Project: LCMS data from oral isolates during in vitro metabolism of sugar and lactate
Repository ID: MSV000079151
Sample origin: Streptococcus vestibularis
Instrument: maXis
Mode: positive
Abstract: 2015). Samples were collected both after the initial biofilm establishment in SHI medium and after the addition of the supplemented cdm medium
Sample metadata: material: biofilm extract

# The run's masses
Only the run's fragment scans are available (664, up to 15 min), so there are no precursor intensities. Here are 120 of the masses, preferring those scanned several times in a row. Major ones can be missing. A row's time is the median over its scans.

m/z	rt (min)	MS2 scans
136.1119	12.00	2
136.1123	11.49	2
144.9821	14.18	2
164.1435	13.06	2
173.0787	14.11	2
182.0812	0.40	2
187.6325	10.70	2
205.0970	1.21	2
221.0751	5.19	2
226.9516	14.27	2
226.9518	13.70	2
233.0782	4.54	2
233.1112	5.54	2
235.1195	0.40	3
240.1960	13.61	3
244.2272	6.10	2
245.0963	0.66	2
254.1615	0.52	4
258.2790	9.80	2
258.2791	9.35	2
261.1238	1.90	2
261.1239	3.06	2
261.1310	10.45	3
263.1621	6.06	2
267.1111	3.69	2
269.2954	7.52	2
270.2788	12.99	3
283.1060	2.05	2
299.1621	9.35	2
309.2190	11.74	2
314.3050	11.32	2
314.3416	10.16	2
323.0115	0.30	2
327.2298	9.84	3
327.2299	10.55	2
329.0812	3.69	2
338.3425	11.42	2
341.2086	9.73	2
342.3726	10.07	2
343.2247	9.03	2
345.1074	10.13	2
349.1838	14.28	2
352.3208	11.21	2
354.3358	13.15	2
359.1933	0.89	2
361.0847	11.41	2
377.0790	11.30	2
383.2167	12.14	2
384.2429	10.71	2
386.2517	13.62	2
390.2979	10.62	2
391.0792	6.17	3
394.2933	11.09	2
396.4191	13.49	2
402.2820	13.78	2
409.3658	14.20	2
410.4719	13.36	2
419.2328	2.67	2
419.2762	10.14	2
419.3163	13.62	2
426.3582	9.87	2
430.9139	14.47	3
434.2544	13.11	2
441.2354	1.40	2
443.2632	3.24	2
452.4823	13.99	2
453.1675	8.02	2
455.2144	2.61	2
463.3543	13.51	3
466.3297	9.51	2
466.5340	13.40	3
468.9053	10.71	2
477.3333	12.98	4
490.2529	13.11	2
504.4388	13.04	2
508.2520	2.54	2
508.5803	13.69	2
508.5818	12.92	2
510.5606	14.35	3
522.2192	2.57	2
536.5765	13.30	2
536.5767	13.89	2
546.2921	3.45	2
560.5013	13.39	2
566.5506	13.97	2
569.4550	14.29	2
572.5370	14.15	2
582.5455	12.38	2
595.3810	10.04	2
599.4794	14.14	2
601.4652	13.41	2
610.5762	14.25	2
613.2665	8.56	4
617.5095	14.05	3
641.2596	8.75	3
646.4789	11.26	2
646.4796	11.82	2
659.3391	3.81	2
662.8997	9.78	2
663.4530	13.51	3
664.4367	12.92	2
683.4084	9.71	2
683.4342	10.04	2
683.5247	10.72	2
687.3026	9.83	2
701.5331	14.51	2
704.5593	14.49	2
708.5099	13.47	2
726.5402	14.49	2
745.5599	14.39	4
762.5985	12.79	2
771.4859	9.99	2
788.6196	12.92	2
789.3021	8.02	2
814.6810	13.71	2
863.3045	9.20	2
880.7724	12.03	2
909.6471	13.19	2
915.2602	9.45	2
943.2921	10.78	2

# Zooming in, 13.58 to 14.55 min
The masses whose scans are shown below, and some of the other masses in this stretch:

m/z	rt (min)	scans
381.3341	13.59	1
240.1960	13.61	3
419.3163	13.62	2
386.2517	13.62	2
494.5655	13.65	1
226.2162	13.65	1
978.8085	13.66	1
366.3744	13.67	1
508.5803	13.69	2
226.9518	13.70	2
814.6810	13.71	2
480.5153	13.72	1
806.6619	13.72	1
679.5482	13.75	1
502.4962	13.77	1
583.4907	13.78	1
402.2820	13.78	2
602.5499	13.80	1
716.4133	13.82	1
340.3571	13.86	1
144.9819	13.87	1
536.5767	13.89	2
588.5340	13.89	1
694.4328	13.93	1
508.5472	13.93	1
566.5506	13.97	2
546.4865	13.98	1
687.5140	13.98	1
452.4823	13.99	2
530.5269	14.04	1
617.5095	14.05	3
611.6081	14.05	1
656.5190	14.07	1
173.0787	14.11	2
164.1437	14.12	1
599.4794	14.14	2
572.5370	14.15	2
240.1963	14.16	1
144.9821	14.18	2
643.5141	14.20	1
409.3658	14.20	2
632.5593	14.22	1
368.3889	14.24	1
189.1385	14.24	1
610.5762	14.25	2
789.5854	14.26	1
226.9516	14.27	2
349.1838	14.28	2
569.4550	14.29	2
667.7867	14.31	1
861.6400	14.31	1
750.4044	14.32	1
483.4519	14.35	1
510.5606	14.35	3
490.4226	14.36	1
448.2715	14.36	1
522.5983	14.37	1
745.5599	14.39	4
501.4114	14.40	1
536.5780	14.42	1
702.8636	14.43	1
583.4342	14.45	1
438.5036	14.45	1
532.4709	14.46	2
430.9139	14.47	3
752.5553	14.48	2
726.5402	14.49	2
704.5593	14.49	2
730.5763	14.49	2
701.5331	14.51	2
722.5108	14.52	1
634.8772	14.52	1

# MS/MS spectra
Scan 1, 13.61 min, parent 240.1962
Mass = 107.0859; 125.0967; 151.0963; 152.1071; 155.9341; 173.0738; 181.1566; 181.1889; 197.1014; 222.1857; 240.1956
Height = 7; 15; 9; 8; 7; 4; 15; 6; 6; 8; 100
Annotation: Ion formula probably C14H26NO2+. Estimated probability 0.51.
Assigned peaks: m/z 107.0859 C8H11+; m/z 125.0967 C8H13O+; m/z 152.1071 C9H14NO+ (loss of C5H12O); m/z 181.1566 C12H21O+ (loss of C2H5NO); m/z 222.1857 C14H24NO+ (loss of H2O); m/z 240.1956 C14H26NO2+ (precursor)

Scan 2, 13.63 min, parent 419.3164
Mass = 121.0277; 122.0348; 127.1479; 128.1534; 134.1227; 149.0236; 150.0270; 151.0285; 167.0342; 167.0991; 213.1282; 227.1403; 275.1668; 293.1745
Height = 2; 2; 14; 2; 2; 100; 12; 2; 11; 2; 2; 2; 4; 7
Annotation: C26H43O4+; most likely C26H42O4 as [M+H]+. No structure assigned. Estimated probability 0.85.
Assigned peaks: m/z 127.1479 C9H19+; m/z 149.0236 C8H5O3+; m/z 167.0342 C8H7O4+; m/z 293.1745 C17H25O4+
Possible structures for C26H42O4 [M+H]+ (probability): bis(7-methyloctan-2-yl) benzene-1,2-dicarboxylate, CC(C)CCCCC(C)OC(=O)c1ccccc1C(=O)OC(C)CCCCC(C)C (3%); dinonan-4-yl benzene-1,2-dicarboxylate, CCCCCC(CCC)OC(=O)c1ccccc1C(=O)OC(CCC)CCCCC (3%); Diisononyl phthalate, CC(C)CCCCCCOC(=O)c1ccccc1C(=O)OCCCCCCC(C)C (3%); dinonan-3-yl benzene-1,2-dicarboxylate, CCCCCCC(CC)OC(=O)c1ccccc1C(=O)OC(CC)CCCCCC (3%); none of these (88%)

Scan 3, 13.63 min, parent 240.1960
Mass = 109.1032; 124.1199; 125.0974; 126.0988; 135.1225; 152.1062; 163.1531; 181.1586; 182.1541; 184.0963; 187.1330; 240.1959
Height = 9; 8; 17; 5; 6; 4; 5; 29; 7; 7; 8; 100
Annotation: Ion formula probably C14H26NO2+. This scan alone may not settle the call. Estimated probability 0.75.
Assigned peaks: m/z 125.0974 C8H13O+; m/z 152.1062 C9H14NO+ (loss of C5H12O); m/z 181.1586 C12H21O+ (loss of C2H5NO); m/z 182.1541 C11H20NO+ (loss of C3H6O); m/z 240.1959 C14H26NO2+ (precursor)

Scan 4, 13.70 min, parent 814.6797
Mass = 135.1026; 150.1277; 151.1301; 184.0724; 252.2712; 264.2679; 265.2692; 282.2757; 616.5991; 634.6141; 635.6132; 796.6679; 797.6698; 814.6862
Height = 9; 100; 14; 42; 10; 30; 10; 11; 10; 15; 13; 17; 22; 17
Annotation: Precursor loses H2O to 796.6679, C6H12O6 to 634.6141.

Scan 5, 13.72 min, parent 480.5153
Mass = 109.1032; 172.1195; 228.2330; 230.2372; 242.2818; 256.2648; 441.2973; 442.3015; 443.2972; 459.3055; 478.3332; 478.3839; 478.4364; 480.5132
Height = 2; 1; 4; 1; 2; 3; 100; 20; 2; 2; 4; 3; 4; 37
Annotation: Ion formula probably C32H66NO+. Some main peaks are unassigned, so the spectrum may be mixed.

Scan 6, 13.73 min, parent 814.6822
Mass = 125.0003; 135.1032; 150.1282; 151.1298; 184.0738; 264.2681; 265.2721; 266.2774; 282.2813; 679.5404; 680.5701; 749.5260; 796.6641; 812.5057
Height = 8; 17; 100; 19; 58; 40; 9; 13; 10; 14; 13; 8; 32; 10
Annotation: Precursor loses H2O to 796.6641. Fragments with one fitting formula: 150.1282 C10H16N+.

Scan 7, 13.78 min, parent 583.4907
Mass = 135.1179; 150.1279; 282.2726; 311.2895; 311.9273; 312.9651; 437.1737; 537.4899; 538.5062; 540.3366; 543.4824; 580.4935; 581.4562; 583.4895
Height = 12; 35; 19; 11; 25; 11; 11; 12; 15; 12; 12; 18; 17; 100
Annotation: Fragments with one fitting formula: 150.1279 C10H16N+, 135.1179 C10H15+.

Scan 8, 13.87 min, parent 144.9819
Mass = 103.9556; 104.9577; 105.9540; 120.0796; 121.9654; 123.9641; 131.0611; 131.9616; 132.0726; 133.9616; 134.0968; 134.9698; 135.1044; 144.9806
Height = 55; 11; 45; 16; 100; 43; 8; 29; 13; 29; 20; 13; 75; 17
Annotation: Likely inorganic or metal-containing ion. Estimated probability 0.80.

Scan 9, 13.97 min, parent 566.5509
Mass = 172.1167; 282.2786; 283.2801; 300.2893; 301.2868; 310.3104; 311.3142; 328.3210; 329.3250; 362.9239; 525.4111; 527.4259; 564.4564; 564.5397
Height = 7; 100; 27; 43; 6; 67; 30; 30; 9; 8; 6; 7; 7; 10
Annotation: C36H72NO3+; most likely C36H71NO3 as [M+H]+. No structure assigned. Estimated probability 0.95.
Assigned peaks: m/z 282.2786 C18H36NO+; m/z 300.2893 C18H38NO2+; m/z 301.2868 C22H37+; m/z 310.3104 C20H40NO+; m/z 328.3210 C20H42NO2+
Possible structures for C36H71NO3 [M+H]+ (probability): CCCCCCCCCCCCCCCCCC(=O)NCCOC(=O)CCCCCCCCCCCCCCC (in silico) (8%); CCCCCCCCCCCCCCCCCC(=O)OCCNC(=O)CCCCCCCCCCCCCCC (in silico) (6%); N-hexadecanoyl-N-(2-hydroxyethyl)octadecanamide, CCCCCCCCCCCCCCCCCC(=O)N(CCO)C(=O)CCCCCCCCCCCCCCC (5%); none of these (81%)

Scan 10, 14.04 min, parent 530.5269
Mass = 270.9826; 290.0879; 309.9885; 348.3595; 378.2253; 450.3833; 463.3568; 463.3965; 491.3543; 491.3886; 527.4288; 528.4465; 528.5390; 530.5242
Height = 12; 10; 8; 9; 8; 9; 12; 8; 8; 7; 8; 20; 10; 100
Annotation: Ion formula probably C34H69NNaO+. This ion alone may not settle the call.

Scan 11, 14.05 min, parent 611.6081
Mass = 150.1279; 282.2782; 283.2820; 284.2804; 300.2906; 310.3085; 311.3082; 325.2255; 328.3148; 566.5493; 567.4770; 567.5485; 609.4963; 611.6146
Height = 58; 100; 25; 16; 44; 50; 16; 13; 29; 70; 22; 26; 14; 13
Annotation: Precursor loses C2H7N to 566.5493. Fragments with one fitting formula: 150.1279 C10H16N+. Tentative formulas, best first: C38H79N2O3+ 0.14.

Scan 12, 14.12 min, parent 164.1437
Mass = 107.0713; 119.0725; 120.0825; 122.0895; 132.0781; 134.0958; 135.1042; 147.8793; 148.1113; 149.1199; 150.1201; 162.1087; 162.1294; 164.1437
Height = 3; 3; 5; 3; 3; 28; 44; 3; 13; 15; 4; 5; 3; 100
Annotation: C11H18N+; most likely C11H17N as [M+H]+. No structure assigned. Estimated probability 0.95.
Assigned peaks: m/z 134.0958 C9H12N+ (loss of C2H6); m/z 148.1113 C10H14N+ (loss of CH4); m/z 164.1437 C11H18N+ (precursor)

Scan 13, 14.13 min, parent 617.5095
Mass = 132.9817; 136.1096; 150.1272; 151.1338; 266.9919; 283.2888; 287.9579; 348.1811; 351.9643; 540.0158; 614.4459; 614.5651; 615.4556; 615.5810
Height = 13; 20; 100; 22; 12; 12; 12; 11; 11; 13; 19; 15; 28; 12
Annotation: Not annotated.

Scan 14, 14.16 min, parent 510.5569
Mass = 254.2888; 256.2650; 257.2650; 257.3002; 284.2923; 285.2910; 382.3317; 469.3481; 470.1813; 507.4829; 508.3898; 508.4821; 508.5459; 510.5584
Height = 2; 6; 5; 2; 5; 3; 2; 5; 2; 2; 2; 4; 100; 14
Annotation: The ion is C34H72NO+. This scan alone may not settle the call.

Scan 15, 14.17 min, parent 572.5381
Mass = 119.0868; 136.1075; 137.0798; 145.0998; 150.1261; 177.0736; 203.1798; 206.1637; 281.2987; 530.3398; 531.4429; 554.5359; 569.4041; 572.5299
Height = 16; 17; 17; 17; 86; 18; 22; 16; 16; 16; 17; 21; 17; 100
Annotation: Unassigned.

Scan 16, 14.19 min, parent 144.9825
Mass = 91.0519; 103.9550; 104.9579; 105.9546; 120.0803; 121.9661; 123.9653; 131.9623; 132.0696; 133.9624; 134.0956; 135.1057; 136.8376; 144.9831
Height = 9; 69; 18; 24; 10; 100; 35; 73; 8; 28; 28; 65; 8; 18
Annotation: Likely inorganic or metal-containing ion. Estimated probability 0.80.

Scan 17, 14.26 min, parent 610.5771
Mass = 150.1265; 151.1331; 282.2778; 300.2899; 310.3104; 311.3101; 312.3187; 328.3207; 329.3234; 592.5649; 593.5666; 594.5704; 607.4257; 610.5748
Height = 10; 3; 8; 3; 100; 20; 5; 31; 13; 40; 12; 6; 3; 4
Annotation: C38H76NO4+; most likely C38H75NO4 as [M+H]+. No structure assigned. Estimated probability 0.96.
Assigned peaks: m/z 150.1265 C10H16N+; m/z 282.2778 C18H36NO+; m/z 310.3104 C20H40NO+; m/z 328.3207 C20H42NO2+; m/z 592.5649 C38H74NO3+ (loss of H2O); m/z 610.5748 C38H76NO4+ (precursor)

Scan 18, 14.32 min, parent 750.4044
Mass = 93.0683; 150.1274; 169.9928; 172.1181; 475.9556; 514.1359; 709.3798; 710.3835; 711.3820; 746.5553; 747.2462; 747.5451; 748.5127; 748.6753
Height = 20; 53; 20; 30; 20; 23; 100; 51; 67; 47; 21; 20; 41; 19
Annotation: Tentative formulas, best first: C46H56NO8+ 0.16.

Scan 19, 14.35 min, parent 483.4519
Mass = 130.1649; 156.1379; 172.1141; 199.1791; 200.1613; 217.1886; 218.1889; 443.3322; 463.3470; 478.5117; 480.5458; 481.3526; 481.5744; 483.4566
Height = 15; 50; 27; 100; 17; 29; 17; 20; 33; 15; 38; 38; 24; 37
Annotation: The ion is C29H59N2O3+. This scan alone may not settle the call. Some main peaks are unassigned, so the spectrum may be mixed.

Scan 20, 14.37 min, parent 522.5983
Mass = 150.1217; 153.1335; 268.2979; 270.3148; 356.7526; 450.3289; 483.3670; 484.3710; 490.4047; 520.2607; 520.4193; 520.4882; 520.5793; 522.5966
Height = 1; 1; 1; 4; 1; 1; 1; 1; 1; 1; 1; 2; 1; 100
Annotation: Ion formula probably C36H76N+.

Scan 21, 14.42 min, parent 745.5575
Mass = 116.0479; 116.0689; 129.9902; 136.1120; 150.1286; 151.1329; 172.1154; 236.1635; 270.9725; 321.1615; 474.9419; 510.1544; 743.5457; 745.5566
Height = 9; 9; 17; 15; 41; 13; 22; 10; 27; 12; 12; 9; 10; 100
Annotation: Fragments with one fitting formula: 150.1286 C10H16N+, 116.0689 C5H10NO2+.

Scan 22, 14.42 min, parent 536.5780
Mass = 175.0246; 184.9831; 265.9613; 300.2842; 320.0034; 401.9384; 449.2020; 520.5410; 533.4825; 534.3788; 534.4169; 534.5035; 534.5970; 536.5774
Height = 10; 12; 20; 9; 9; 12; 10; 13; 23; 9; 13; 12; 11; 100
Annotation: Ion formula probably C36H74NO+. This scan alone may not settle the call.

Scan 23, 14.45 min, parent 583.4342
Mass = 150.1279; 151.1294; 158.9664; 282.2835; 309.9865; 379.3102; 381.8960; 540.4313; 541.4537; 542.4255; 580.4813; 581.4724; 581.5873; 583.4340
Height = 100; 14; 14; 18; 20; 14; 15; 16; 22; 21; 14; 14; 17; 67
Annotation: Fragments with one fitting formula: 150.1279 C10H16N+.

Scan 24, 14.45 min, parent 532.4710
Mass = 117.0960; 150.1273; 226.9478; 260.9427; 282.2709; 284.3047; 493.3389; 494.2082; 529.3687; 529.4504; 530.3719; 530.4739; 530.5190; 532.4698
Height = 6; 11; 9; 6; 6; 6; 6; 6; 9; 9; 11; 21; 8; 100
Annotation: Ion formula probably C32H63NNaO3+. This ion alone may not settle the call.

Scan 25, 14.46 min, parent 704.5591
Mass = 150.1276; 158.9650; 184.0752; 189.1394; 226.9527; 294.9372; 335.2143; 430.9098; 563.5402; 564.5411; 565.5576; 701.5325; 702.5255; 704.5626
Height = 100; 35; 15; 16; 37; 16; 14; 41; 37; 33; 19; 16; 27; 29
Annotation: Ion formula probably C39H79NO7P+. This scan alone may not settle the call.

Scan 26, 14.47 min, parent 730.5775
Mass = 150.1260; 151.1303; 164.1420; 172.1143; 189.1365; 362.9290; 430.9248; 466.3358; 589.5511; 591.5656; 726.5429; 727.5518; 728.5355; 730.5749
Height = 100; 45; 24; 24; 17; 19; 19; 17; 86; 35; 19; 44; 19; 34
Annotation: Tentatively the lipid PE O-36:2 (C41H80NO7P, [M+H]+).

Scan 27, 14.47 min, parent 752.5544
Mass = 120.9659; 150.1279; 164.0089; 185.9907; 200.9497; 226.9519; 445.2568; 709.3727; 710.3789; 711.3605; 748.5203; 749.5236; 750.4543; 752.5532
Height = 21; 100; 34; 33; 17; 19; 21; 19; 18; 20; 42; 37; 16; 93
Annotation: Comes out with scan 26, and together they fit one molecule, C41H80NO7P, as [M+H]+ there and [M+Na]+ here. That would make the ion C41H80NNaO7P+.

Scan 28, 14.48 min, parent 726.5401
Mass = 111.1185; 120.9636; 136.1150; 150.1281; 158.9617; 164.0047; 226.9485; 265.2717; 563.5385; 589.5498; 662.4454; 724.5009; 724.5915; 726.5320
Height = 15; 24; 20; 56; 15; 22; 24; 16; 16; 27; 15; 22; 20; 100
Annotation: Ion formula probably C39H78NNaO7P+. This ion alone may not settle the call.

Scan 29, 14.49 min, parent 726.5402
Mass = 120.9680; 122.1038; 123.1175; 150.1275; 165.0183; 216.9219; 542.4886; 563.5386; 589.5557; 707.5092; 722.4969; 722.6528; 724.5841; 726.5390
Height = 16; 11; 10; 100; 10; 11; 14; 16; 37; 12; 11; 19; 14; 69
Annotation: Tentatively the lipid LPE 34:1 (C39H78NO7P, [M+Na]+). This ion alone may not settle the call. Estimated probability 0.68.
Assigned peaks: m/z 120.9680 C2H2O4P+; m/z 123.1175 C9H15+; m/z 150.1275 C10H16N+; m/z 165.0183 C8H5O4+; m/z 589.5557 C37H74NaO3+; m/z 726.5390 C39H78NNaO7P+ (precursor)

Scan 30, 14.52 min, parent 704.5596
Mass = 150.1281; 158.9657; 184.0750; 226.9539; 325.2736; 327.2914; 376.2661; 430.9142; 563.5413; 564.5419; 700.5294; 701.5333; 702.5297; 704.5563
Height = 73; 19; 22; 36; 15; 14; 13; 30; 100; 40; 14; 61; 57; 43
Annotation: Elutes with scan 29, and the two masses fit one molecule, C39H78NO7P, as [M+Na]+ there and [M+H]+ here. That would make the ion C39H79NO7P+.

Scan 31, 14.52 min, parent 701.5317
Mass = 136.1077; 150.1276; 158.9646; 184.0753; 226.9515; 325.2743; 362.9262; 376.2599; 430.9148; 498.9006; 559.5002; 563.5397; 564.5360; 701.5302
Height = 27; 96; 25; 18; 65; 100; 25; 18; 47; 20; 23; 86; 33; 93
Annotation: Unknown.

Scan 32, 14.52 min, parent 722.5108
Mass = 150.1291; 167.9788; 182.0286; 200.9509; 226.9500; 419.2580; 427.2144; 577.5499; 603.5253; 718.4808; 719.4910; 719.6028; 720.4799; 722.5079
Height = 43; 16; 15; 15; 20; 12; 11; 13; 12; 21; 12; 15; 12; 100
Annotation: Fragments with one fitting formula: 150.1291 C10H16N+.

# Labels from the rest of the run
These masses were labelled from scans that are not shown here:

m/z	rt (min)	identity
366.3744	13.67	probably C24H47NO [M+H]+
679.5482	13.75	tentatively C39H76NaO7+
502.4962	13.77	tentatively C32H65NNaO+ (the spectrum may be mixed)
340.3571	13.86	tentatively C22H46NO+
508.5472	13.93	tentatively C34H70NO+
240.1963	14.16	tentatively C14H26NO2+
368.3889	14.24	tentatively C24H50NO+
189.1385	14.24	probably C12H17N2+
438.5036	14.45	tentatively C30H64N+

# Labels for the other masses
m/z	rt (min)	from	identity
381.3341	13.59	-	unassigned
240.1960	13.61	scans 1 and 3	tentatively C14H26NO2+
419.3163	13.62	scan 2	probably C26H42O4 [M+H]+
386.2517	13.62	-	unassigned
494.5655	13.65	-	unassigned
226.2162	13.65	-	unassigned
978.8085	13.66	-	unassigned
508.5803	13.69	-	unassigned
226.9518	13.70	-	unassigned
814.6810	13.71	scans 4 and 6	unassigned
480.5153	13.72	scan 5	tentatively C32H66NO+ (the spectrum may be mixed)
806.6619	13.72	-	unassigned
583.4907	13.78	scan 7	unassigned
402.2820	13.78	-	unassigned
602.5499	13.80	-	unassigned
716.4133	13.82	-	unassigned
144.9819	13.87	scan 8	probably an inorganic or metal-containing ion
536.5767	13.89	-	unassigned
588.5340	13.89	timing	probably [M+Na]+ of the molecule that gives 566.5506 (C36H71NO3)
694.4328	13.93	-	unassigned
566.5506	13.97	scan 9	probably C36H71NO3 [M+H]+
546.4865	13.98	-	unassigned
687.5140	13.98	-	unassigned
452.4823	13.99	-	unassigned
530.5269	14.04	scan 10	tentatively C34H69NNaO+
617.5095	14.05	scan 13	unassigned
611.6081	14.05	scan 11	unassigned
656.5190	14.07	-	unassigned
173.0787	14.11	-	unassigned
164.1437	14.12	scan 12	probably C11H17N [M+H]+
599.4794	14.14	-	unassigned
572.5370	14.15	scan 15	unassigned
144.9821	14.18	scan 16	probably an inorganic or metal-containing ion
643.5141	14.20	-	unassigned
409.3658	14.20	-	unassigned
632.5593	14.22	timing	probably [M+Na]+ of the molecule that gives 610.5762 (C38H75NO4)
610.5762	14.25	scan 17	probably C38H75NO4 [M+H]+
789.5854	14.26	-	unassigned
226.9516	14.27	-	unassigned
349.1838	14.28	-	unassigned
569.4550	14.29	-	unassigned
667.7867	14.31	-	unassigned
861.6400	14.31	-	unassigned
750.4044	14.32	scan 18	unassigned
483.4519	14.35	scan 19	probably C29H59N2O3+ (the spectrum may be mixed)
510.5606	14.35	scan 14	probably C34H72NO+
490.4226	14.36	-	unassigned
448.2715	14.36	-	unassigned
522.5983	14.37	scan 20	tentatively C36H76N+
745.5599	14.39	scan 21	unassigned
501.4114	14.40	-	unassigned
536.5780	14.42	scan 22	tentatively C36H74NO+
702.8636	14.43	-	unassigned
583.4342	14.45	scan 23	unassigned
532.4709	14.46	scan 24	tentatively C32H63NNaO3+
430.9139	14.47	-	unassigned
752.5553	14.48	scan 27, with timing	probably [M+Na]+ of the molecule that gives 730.5763 (tentatively PE O-36:2)
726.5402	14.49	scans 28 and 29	tentatively LPE 34:1, C39H78NO7P [M+Na]+
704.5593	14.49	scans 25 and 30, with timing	probably [M+H]+ of the molecule that gives 726.5402 (tentatively LPE 34:1)
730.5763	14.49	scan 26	tentatively PE O-36:2, C41H80NO7P [M+H]+
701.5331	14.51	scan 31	unassigned
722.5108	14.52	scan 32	unassigned
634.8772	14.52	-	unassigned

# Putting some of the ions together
- At 13.97 min, 2 masses probably come from one molecule, C36H71NO3: 566.5506 [M+H]+ and 588.5340 [M+Na]+.
- At 14.25 min, 2 masses probably come from one molecule, C38H75NO4: 610.5762 [M+H]+ and 632.5593 [M+Na]+.
- At 14.49 min, 2 masses probably come from one molecule, tentatively LPE 34:1 (C39H78NO7P): 726.5402 [M+Na]+ and 704.5593 [M+H]+.
- At 14.49 min, 2 masses probably come from one molecule, tentatively PE O-36:2 (C41H80NO7P): 730.5763 [M+H]+ and 752.5553 [M+Na]+.